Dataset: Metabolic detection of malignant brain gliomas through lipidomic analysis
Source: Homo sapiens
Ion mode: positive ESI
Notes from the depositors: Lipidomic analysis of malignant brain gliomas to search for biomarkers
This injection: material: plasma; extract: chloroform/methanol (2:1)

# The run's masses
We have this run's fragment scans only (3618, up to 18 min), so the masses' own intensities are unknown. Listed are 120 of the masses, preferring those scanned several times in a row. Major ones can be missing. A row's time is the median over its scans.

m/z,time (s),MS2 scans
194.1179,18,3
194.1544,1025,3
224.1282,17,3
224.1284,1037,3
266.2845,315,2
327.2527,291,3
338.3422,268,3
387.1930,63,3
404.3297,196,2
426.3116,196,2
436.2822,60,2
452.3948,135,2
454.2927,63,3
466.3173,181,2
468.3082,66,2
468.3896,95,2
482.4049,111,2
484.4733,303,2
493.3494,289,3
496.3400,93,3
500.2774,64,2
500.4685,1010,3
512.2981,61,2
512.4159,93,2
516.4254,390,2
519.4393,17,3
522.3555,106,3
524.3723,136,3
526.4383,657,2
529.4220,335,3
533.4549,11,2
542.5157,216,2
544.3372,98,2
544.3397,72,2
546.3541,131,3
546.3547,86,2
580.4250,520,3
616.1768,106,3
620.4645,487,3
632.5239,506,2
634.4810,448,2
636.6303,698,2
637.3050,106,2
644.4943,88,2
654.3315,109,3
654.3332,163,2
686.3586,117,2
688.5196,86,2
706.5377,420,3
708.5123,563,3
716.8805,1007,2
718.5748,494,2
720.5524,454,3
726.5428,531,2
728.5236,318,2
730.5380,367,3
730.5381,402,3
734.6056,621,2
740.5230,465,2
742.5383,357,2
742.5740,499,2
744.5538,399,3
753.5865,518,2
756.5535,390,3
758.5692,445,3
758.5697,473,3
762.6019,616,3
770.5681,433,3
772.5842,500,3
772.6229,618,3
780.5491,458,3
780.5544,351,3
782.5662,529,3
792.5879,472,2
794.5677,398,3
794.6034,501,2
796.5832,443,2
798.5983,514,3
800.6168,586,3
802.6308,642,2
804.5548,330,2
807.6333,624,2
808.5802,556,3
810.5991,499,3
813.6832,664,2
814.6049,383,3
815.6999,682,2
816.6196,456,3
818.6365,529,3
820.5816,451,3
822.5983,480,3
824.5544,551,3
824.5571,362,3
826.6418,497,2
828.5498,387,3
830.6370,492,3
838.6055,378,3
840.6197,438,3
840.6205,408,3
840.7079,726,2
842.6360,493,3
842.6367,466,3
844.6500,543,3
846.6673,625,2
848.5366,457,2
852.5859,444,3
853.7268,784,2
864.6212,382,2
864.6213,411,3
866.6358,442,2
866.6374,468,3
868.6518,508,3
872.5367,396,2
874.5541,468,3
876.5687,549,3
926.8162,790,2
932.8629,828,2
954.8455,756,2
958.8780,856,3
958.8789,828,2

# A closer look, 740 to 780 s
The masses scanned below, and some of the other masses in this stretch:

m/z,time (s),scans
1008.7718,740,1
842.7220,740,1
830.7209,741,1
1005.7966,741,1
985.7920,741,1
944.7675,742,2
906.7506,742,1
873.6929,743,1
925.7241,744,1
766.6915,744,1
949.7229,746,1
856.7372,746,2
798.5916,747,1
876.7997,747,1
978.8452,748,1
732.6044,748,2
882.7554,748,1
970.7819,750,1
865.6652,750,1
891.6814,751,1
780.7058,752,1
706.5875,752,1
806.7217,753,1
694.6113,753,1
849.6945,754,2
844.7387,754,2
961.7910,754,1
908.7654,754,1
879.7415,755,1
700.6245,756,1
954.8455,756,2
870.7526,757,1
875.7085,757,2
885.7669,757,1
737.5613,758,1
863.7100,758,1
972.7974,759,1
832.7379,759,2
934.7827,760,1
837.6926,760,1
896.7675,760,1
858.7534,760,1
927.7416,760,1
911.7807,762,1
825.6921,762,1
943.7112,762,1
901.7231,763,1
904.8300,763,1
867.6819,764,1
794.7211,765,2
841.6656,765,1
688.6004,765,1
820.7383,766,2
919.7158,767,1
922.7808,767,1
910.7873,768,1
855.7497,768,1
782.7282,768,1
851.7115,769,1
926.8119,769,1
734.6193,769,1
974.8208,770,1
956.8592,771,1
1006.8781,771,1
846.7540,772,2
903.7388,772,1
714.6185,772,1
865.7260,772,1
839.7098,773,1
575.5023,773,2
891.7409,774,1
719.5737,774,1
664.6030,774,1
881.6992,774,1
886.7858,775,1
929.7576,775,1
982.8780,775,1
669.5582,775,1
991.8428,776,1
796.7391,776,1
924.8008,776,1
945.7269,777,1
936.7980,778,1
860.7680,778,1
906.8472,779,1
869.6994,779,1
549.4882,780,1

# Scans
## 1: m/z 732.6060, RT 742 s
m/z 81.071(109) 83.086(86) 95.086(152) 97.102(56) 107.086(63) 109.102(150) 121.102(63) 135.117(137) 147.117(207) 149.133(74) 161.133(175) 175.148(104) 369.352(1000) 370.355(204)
By mass alone: 161.133 C12H17+, 147.117 C11H15+, 135.117 C10H15+, 109.102 C8H13+, 95.086 C7H11+.

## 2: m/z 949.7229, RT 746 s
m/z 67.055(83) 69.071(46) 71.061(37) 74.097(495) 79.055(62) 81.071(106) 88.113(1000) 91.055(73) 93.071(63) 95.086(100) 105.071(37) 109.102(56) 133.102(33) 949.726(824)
Assigned ions: 95.086 C7H11+, 81.071 C6H9+, 67.055 C5H7+. Ion formula probably C61H98NaO6+. Much of the strong signal is not assigned to this ion.

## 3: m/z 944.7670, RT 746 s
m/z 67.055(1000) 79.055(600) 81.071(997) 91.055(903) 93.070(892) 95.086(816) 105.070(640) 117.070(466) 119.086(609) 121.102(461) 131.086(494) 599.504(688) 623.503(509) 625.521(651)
Lipid: TG 58:10 (C61H98O6, [M+NH4]+).

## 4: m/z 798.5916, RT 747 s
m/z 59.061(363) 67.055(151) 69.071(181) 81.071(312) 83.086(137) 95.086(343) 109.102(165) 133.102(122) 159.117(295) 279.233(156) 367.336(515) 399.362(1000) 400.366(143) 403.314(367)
By mass alone: 159.117 C12H15+, 95.086 C7H11+, 81.071 C6H9+, 69.071 C5H9+, 59.061 C2H7N2+.

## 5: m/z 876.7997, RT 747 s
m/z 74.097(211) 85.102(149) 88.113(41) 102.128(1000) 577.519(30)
Ion formula probably C55H106NO6+. Class: Glycerolipids.

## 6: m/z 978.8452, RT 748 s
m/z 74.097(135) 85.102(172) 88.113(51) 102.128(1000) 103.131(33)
Ion formula probably C63H112NO6+.

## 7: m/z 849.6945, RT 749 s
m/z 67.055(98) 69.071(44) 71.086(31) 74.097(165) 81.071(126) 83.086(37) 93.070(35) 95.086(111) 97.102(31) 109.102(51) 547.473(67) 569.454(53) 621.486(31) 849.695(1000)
Peaks explained: 109.102 C8H13+, 95.086 C7H11+, 81.071 C6H9+, 67.055 C5H7+. Ion formula C53H94NaO6+; adduct and structure open. Class: Glycerolipids.

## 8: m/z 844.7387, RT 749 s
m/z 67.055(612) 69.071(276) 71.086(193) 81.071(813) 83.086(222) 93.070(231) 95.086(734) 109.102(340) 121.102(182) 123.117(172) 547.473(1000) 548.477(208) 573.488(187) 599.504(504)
Assigned product ions: 547.473 C35H63O4+, 95.086 C7H11+, 81.071 C6H9+. Lipid: TG 50:4 (C53H94O6, [M+NH4]+).

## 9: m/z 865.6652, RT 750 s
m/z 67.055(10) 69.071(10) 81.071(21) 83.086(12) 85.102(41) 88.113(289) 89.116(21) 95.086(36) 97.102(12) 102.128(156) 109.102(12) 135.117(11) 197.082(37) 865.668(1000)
Comes out with scan 8, and the two masses fit one molecule, C53H94O6, as [M+NH4]+ there and [M+K]+ here. The ion is then C53H94KO6+.

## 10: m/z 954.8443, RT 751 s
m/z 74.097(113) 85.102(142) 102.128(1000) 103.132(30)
Ion formula probably C61H112NO6+.

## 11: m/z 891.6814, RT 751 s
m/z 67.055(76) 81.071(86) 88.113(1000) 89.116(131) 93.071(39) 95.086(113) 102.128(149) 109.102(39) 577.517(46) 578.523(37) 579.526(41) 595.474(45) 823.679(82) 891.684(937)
Ion formula C55H96KO6+; adduct and structure open. Another ion of the same compound would help confirm this. Much of the strong signal is not assigned to this ion.

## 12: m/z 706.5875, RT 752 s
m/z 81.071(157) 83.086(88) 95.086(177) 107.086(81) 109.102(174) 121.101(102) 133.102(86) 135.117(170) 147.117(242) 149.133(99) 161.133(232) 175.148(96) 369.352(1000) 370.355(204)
By mass alone: 161.133 C12H17+, 147.117 C11H15+, 135.117 C10H15+, 109.102 C8H13+, 95.086 C7H11+. Candidate ion formulas, none certain: C45H76N3O3+, score 0.40.

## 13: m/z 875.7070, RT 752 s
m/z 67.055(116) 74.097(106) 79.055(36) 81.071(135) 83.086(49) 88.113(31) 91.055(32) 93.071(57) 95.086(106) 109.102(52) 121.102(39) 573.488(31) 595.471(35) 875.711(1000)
Fragments: 109.102 C8H13+, 95.086 C7H11+, 93.071 C7H9+, 83.086 C6H11+, 81.071 C6H9+, 67.055 C5H7+. Ion C55H96NaO6+, likely [M+Na]+ of C55H96O6; structure open. Class: Glycerolipids.

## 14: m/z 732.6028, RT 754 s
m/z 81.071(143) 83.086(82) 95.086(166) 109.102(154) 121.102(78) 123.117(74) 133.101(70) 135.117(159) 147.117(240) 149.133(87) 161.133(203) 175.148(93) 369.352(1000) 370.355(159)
By mass alone: 161.133 C12H17+, 147.117 C11H15+, 135.117 C10H15+, 109.102 C8H13+, 95.086 C7H11+.

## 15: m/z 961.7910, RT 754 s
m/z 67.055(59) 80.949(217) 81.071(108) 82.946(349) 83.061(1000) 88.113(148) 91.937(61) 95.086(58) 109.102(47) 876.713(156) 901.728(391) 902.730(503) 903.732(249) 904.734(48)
Ion formula probably C54H110N2O9P+. A better scan would help confirm this.

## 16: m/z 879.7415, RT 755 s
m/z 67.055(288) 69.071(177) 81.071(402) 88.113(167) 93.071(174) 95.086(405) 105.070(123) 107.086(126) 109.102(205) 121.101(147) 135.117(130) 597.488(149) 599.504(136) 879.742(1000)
Ion C55H100NaO6+, likely [M+Na]+ of C55H100O6; structure open. Class: Glycerolipids.

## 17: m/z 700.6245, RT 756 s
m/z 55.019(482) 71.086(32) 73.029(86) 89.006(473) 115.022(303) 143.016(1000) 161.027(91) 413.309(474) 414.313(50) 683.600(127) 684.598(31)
Mass differences fit NH3 to 683.600. Peaks explained: 143.016 C6H7O2S+, 115.022 C5H7OS+, 89.006 C3H5OS+, 55.019 C3H3O+. Ion formula probably C42H86NO4S+.
Ranked candidates for C42H82O4S [M+NH4]+: CC(C)CCCCCCCCCCCCCCCOC(=O)CCSCCC(=O)OCCCCCCCCCCCCCCCC(C)C: 20% | octadecyl 3-(3-octadecoxy-3-oxopropyl)sulfanylpropanoate, CCCCCCCCCCCCCCCCCCOC(=O)CCSCCC(=O)OCCCCCCCCCCCCCCCCCC: 11% | CCCCCCCCC(CCCCCCCC)COC(=O)CCSCCC(=O)OCC(CCCCCCCC)CCCCCCCC: 7% | none of these: 62%

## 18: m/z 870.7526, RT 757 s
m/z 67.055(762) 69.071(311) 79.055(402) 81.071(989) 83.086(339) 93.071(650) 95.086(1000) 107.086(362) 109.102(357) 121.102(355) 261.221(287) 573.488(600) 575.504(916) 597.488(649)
Elutes with scan 13, and together they fit one molecule, C55H96O6, as [M+Na]+ there and [M+NH4]+ here. Level 3: TG 52:5 | C55H96O6 | [M+NH4]+.

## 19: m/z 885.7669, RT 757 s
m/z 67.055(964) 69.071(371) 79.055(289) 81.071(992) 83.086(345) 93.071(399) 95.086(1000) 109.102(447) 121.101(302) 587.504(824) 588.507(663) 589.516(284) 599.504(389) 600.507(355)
Ion formula probably C55H101N2O6+. Another ion of the same compound would help confirm this.

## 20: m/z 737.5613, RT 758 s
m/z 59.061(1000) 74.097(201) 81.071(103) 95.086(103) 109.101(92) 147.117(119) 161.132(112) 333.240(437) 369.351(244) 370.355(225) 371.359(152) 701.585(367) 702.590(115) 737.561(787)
By mass alone: 147.117 C11H15+, 95.086 C7H11+, 81.071 C6H9+, 74.097 C4H12N+, 59.061 C2H7N2+.

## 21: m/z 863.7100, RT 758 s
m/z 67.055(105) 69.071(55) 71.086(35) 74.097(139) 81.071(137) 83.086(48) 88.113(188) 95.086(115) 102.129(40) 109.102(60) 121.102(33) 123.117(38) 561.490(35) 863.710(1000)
Ion formula C54H96NaO6+; adduct and structure open. Class: Glycerolipids.

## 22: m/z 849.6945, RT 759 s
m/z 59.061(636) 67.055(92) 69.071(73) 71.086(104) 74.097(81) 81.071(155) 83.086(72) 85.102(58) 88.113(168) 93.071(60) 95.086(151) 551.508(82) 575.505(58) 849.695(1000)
Comes out with scan 8, and the two masses fit one molecule, C53H94O6, as [M+NH4]+ there and [M+Na]+ here. So this ion is probably C53H94NaO6+.

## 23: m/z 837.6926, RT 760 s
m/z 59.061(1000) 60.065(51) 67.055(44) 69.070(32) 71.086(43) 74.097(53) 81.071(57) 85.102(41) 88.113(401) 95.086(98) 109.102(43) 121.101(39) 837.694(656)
Ion formula C52H94NaO6+; adduct and structure open. Another ion of the same compound would help confirm this. Much of the strong signal is not assigned to this ion.

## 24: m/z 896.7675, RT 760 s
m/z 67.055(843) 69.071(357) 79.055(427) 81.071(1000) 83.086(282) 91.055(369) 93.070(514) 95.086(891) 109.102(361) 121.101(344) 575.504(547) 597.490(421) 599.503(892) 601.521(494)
Assigned product ions: 599.503 C39H67O4+, 95.086 C7H11+, 81.071 C6H9+, 67.055 C5H7+. Lipid: TG 54:6 (C57H98O6, [M+NH4]+).

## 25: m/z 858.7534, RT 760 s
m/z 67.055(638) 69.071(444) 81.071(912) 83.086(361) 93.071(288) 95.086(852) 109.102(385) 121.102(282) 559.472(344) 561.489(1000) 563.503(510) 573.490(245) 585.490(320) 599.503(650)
Peaks explained: 561.489 C36H65O4+, 95.086 C7H11+, 81.071 C6H9+, 67.055 C5H7+. Lipid: TG 51:4 (C54H96O6, [M+NH4]+).

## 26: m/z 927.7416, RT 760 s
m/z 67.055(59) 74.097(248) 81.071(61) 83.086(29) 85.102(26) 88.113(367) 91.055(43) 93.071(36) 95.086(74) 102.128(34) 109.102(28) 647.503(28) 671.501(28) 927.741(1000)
Ion formula probably C59H100NaO6+.

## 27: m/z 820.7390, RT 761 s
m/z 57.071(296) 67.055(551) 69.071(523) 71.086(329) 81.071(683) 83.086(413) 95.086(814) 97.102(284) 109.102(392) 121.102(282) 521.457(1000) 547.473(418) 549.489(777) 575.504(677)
[M+NH4]+ of TG 48:2, C51H94O6 (rule-based lipid annotation). Only the total of carbons and double bonds is known.

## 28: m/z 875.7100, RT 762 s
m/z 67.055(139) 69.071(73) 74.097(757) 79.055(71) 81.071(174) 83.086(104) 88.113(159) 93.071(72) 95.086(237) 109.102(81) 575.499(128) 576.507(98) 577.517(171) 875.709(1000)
Elutes with scan 18, and the two masses fit one molecule, C55H96O6, as [M+NH4]+ there and [M+Na]+ here. The ion is then C55H96NaO6+.

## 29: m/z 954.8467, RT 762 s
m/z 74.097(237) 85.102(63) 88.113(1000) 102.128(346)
Ion formula probably C61H112NO6+. A better scan would help confirm this.

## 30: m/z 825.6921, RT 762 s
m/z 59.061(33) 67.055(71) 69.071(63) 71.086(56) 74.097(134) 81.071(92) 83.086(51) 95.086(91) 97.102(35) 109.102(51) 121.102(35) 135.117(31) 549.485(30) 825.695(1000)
Comes out with scan 27, and together they fit one molecule, C51H94O6, as [M+NH4]+ there and [M+Na]+ here. So this ion is probably C51H94NaO6+.

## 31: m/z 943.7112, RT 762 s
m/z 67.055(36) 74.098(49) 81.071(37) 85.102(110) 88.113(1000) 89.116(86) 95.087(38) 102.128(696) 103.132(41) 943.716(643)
Ion formula C59H100KO6+; adduct and structure open. Another ion of the same compound would help confirm this. Much of the strong signal is not assigned to this ion.

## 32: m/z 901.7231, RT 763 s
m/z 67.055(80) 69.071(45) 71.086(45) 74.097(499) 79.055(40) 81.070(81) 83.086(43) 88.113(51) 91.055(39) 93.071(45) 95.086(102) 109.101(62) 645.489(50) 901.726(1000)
Elutes with scan 24, and the two masses fit one molecule, C57H98O6, as [M+NH4]+ there and [M+Na]+ here. That would make the ion C57H98NaO6+.

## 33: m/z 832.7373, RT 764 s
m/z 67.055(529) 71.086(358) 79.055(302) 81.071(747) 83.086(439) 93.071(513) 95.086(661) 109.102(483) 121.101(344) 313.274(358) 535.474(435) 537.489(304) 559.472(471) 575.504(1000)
Peaks explained: 575.504 C37H67O4+, 95.086 C7H11+, 81.071 C6H9+. Lipid: TG 49:3 (C52H94O6, [M+NH4]+).

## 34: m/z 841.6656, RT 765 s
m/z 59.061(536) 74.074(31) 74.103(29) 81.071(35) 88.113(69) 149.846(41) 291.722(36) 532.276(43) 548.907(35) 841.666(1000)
Elutes with scan 27, and together they fit one molecule, C51H94O6, as [M+NH4]+ there and [M+K]+ here. Going by this scan only: By mass alone: 88.113 C5H14N+, 81.071 C6H9+, 59.061 C2H7N2+.

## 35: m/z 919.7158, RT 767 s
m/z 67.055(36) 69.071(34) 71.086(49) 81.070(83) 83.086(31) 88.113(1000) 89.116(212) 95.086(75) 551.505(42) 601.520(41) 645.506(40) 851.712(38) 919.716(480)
By mass alone: 95.086 C7H11+, 88.113 C5H14N+, 81.070 C6H9+.

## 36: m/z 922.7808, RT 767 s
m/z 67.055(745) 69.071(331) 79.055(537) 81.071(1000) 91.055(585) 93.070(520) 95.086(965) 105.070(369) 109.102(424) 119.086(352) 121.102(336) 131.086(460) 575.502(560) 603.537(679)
triacylglycerol; TG 56:7; C59H100O6; [M+NH4]+. Only the total of carbons and double bonds is known.

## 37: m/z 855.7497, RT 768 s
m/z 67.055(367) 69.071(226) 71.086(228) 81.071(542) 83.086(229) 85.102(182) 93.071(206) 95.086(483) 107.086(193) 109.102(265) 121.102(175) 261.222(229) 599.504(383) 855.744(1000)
By mass alone: 109.102 C8H13+, 95.086 C7H11+, 83.086 C6H11+, 81.071 C6H9+, 67.055 C5H7+.

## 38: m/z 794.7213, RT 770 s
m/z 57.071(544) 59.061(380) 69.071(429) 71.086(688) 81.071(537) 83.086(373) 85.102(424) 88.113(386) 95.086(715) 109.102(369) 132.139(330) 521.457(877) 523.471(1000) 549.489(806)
Ion formula C49H96NO6+; adduct and structure open. Class: Glycerolipids.

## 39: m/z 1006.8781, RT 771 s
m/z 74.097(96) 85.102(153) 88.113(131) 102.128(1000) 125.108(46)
Ion formula probably C65H116NO6+.

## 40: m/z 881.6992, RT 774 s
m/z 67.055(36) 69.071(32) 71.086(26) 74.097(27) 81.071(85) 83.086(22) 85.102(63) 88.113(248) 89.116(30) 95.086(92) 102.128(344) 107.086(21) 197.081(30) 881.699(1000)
Ion formula probably C54H98KO6+. Another ion of the same compound would help confirm this.

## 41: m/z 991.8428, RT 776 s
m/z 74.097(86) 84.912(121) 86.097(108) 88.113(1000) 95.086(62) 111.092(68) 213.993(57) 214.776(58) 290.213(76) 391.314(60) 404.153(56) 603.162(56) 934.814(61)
Ion formula probably C63H111N2O6+. Another ion of the same compound would help confirm this.

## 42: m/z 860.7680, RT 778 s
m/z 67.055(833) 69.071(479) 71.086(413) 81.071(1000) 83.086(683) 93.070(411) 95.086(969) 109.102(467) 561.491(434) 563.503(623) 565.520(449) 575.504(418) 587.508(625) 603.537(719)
Fragment formulas: 95.086 C7H11+, 81.071 C6H9+. [M+NH4]+ of TG 51:3, C54H98O6 (rule-based lipid annotation).

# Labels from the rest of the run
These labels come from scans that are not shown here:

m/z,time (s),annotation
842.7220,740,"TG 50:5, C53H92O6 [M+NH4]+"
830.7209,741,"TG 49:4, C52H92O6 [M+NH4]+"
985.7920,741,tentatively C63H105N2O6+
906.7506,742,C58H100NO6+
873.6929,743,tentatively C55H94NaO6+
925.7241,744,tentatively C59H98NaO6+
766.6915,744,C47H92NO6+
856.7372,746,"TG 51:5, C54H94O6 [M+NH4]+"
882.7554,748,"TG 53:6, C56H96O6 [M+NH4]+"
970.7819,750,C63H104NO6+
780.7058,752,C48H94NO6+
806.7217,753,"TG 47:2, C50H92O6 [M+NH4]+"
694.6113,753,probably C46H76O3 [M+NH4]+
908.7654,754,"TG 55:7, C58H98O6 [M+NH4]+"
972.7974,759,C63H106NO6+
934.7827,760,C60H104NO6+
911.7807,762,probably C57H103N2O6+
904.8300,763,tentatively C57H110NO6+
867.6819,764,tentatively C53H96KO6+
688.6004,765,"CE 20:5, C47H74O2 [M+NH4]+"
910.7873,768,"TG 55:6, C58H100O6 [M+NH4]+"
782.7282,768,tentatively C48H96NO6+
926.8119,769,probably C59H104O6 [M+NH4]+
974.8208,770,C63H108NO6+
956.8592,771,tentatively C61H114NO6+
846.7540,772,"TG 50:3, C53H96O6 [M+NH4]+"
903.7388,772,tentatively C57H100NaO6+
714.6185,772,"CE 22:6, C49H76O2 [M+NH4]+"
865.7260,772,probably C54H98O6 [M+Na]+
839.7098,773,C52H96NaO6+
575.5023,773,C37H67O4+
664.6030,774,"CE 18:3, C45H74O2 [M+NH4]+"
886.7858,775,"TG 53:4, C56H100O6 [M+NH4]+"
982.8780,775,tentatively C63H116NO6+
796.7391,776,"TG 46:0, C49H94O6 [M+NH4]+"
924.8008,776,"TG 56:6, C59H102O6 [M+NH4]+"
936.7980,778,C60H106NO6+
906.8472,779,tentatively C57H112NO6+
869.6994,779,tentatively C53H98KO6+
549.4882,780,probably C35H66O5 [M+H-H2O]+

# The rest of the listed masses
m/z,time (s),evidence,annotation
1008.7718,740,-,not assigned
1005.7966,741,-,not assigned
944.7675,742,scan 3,"TG 58:10, C61H98O6 [M+NH4]+"
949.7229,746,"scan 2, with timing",probably [M+Na]+ of the molecule that gives 944.7675 (TG 58:10)
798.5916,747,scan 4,not assigned
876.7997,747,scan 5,tentatively C55H106NO6+
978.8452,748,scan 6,tentatively C63H112NO6+
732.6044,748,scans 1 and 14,not assigned
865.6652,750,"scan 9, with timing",probably [M+K]+ of the molecule that gives 844.7387 (TG 50:4)
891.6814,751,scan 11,probably C55H96KO6+ (the spectrum may be mixed)
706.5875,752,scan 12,not assigned
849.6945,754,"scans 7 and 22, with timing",probably [M+Na]+ of the molecule that gives 844.7387 (TG 50:4)
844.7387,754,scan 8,"TG 50:4, C53H94O6 [M+NH4]+"
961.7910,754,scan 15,tentatively C54H110N2O9P+
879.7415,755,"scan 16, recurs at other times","probably C55H100O6 [M+Na]+ (perhaps background, or a peak's tail)"
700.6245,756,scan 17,tentatively C42H86NO4S+
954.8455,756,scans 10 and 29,tentatively C61H112NO6+
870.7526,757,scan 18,"TG 52:5, C55H96O6 [M+NH4]+"
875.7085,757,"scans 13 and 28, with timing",probably [M+Na]+ of the molecule that gives 870.7526 (TG 52:5)
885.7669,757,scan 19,tentatively C55H101N2O6+
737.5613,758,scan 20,not assigned
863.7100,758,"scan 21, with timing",probably [M+Na]+ of the molecule that gives 858.7534 (TG 51:4)
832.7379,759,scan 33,"TG 49:3, C52H94O6 [M+NH4]+"
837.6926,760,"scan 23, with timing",probably [M+Na]+ of the molecule that gives 832.7379 (TG 49:3)
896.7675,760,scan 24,"TG 54:6, C57H98O6 [M+NH4]+"
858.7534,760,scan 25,"TG 51:4, C54H96O6 [M+NH4]+"
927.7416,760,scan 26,tentatively C59H100NaO6+
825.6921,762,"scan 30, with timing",probably [M+Na]+ of the molecule that gives 820.7383 (TG 48:2)
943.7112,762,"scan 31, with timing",probably [M+K]+ of the molecule that gives 922.7808 (TG 56:7)
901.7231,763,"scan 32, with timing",probably [M+Na]+ of the molecule that gives 896.7675 (TG 54:6)
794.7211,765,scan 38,C49H96NO6+
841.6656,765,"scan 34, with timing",probably [M+K]+ of the molecule that gives 820.7383 (TG 48:2)
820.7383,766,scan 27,"TG 48:2, C51H94O6 [M+NH4]+"
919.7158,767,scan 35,not assigned
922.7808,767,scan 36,"TG 56:7, C59H100O6 [M+NH4]+"
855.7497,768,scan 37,not assigned
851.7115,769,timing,probably [M+Na]+ of the molecule that gives 846.7540 (TG 50:3)
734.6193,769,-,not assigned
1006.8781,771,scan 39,tentatively C65H116NO6+
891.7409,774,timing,probably [M+Na]+ of the molecule that gives 886.7858 (TG 53:4)
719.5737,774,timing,probably [M+Na]+ of the molecule that gives 714.6185 (CE 22:6)
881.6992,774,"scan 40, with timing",probably [M+K]+ of the molecule that gives 860.7680 (TG 51:3)
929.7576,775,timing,probably [M+Na]+ of the molecule that gives 924.8008 (TG 56:6)
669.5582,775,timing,probably [M+Na]+ of the molecule that gives 664.6030 (CE 18:3)
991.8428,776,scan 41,tentatively C63H111N2O6+
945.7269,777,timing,probably [M+K]+ of the molecule that gives 924.8008 (TG 56:6)
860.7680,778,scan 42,"TG 51:3, C54H98O6 [M+NH4]+"

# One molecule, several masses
- At 742 s, 2 masses probably come from one molecule, TG 58:10 (C61H98O6): 944.7675 [M+NH4]+ and 949.7229 [M+Na]+.
- At 754 s, 3 masses probably come from one molecule, TG 50:4 (C53H94O6): 844.7387 [M+NH4]+, 849.6945 [M+Na]+ and 865.6652 [M+K]+.
- At 757 s, 2 masses probably come from one molecule, TG 52:5 (C55H96O6): 870.7526 [M+NH4]+ and 875.7085 [M+Na]+.
- At 759 s, 2 masses probably come from one molecule, TG 49:3 (C52H94O6): 832.7379 [M+NH4]+ and 837.6926 [M+Na]+.
- At 760 s, 2 masses probably come from one molecule, TG 54:6 (C57H98O6): 896.7675 [M+NH4]+ and 901.7231 [M+Na]+.
- At 760 s, 2 masses probably come from one molecule, TG 51:4 (C54H96O6): 858.7534 [M+NH4]+ and 863.7100 [M+Na]+.
- At 766 s, 3 masses probably come from one molecule, TG 48:2 (C51H94O6): 820.7383 [M+NH4]+, 825.6921 [M+Na]+ and 841.6656 [M+K]+.
- At 767 s, 2 masses probably come from one molecule, TG 56:7 (C59H100O6): 922.7808 [M+NH4]+ and 943.7112 [M+K]+.
- At 772 s, 2 masses probably come from one molecule, TG 50:3 (C53H96O6): 846.7540 [M+NH4]+ and 851.7115 [M+Na]+.
- At 772 s, 2 masses probably come from one molecule, CE 22:6 (C49H76O2): 714.6185 [M+NH4]+ and 719.5737 [M+Na]+.
- At 774 s, 2 masses probably come from one molecule, CE 18:3 (C45H74O2): 664.6030 [M+NH4]+ and 669.5582 [M+Na]+.
- At 775 s, 2 masses probably come from one molecule, TG 53:4 (C56H100O6): 886.7858 [M+NH4]+ and 891.7409 [M+Na]+.
- At 776 s, 3 masses probably come from one molecule, TG 56:6 (C59H102O6): 924.8008 [M+NH4]+, 929.7576 [M+Na]+ and 945.7269 [M+K]+.
- At 778 s, 2 masses probably come from one molecule, TG 51:3 (C54H98O6): 860.7680 [M+NH4]+ and 881.6992 [M+K]+.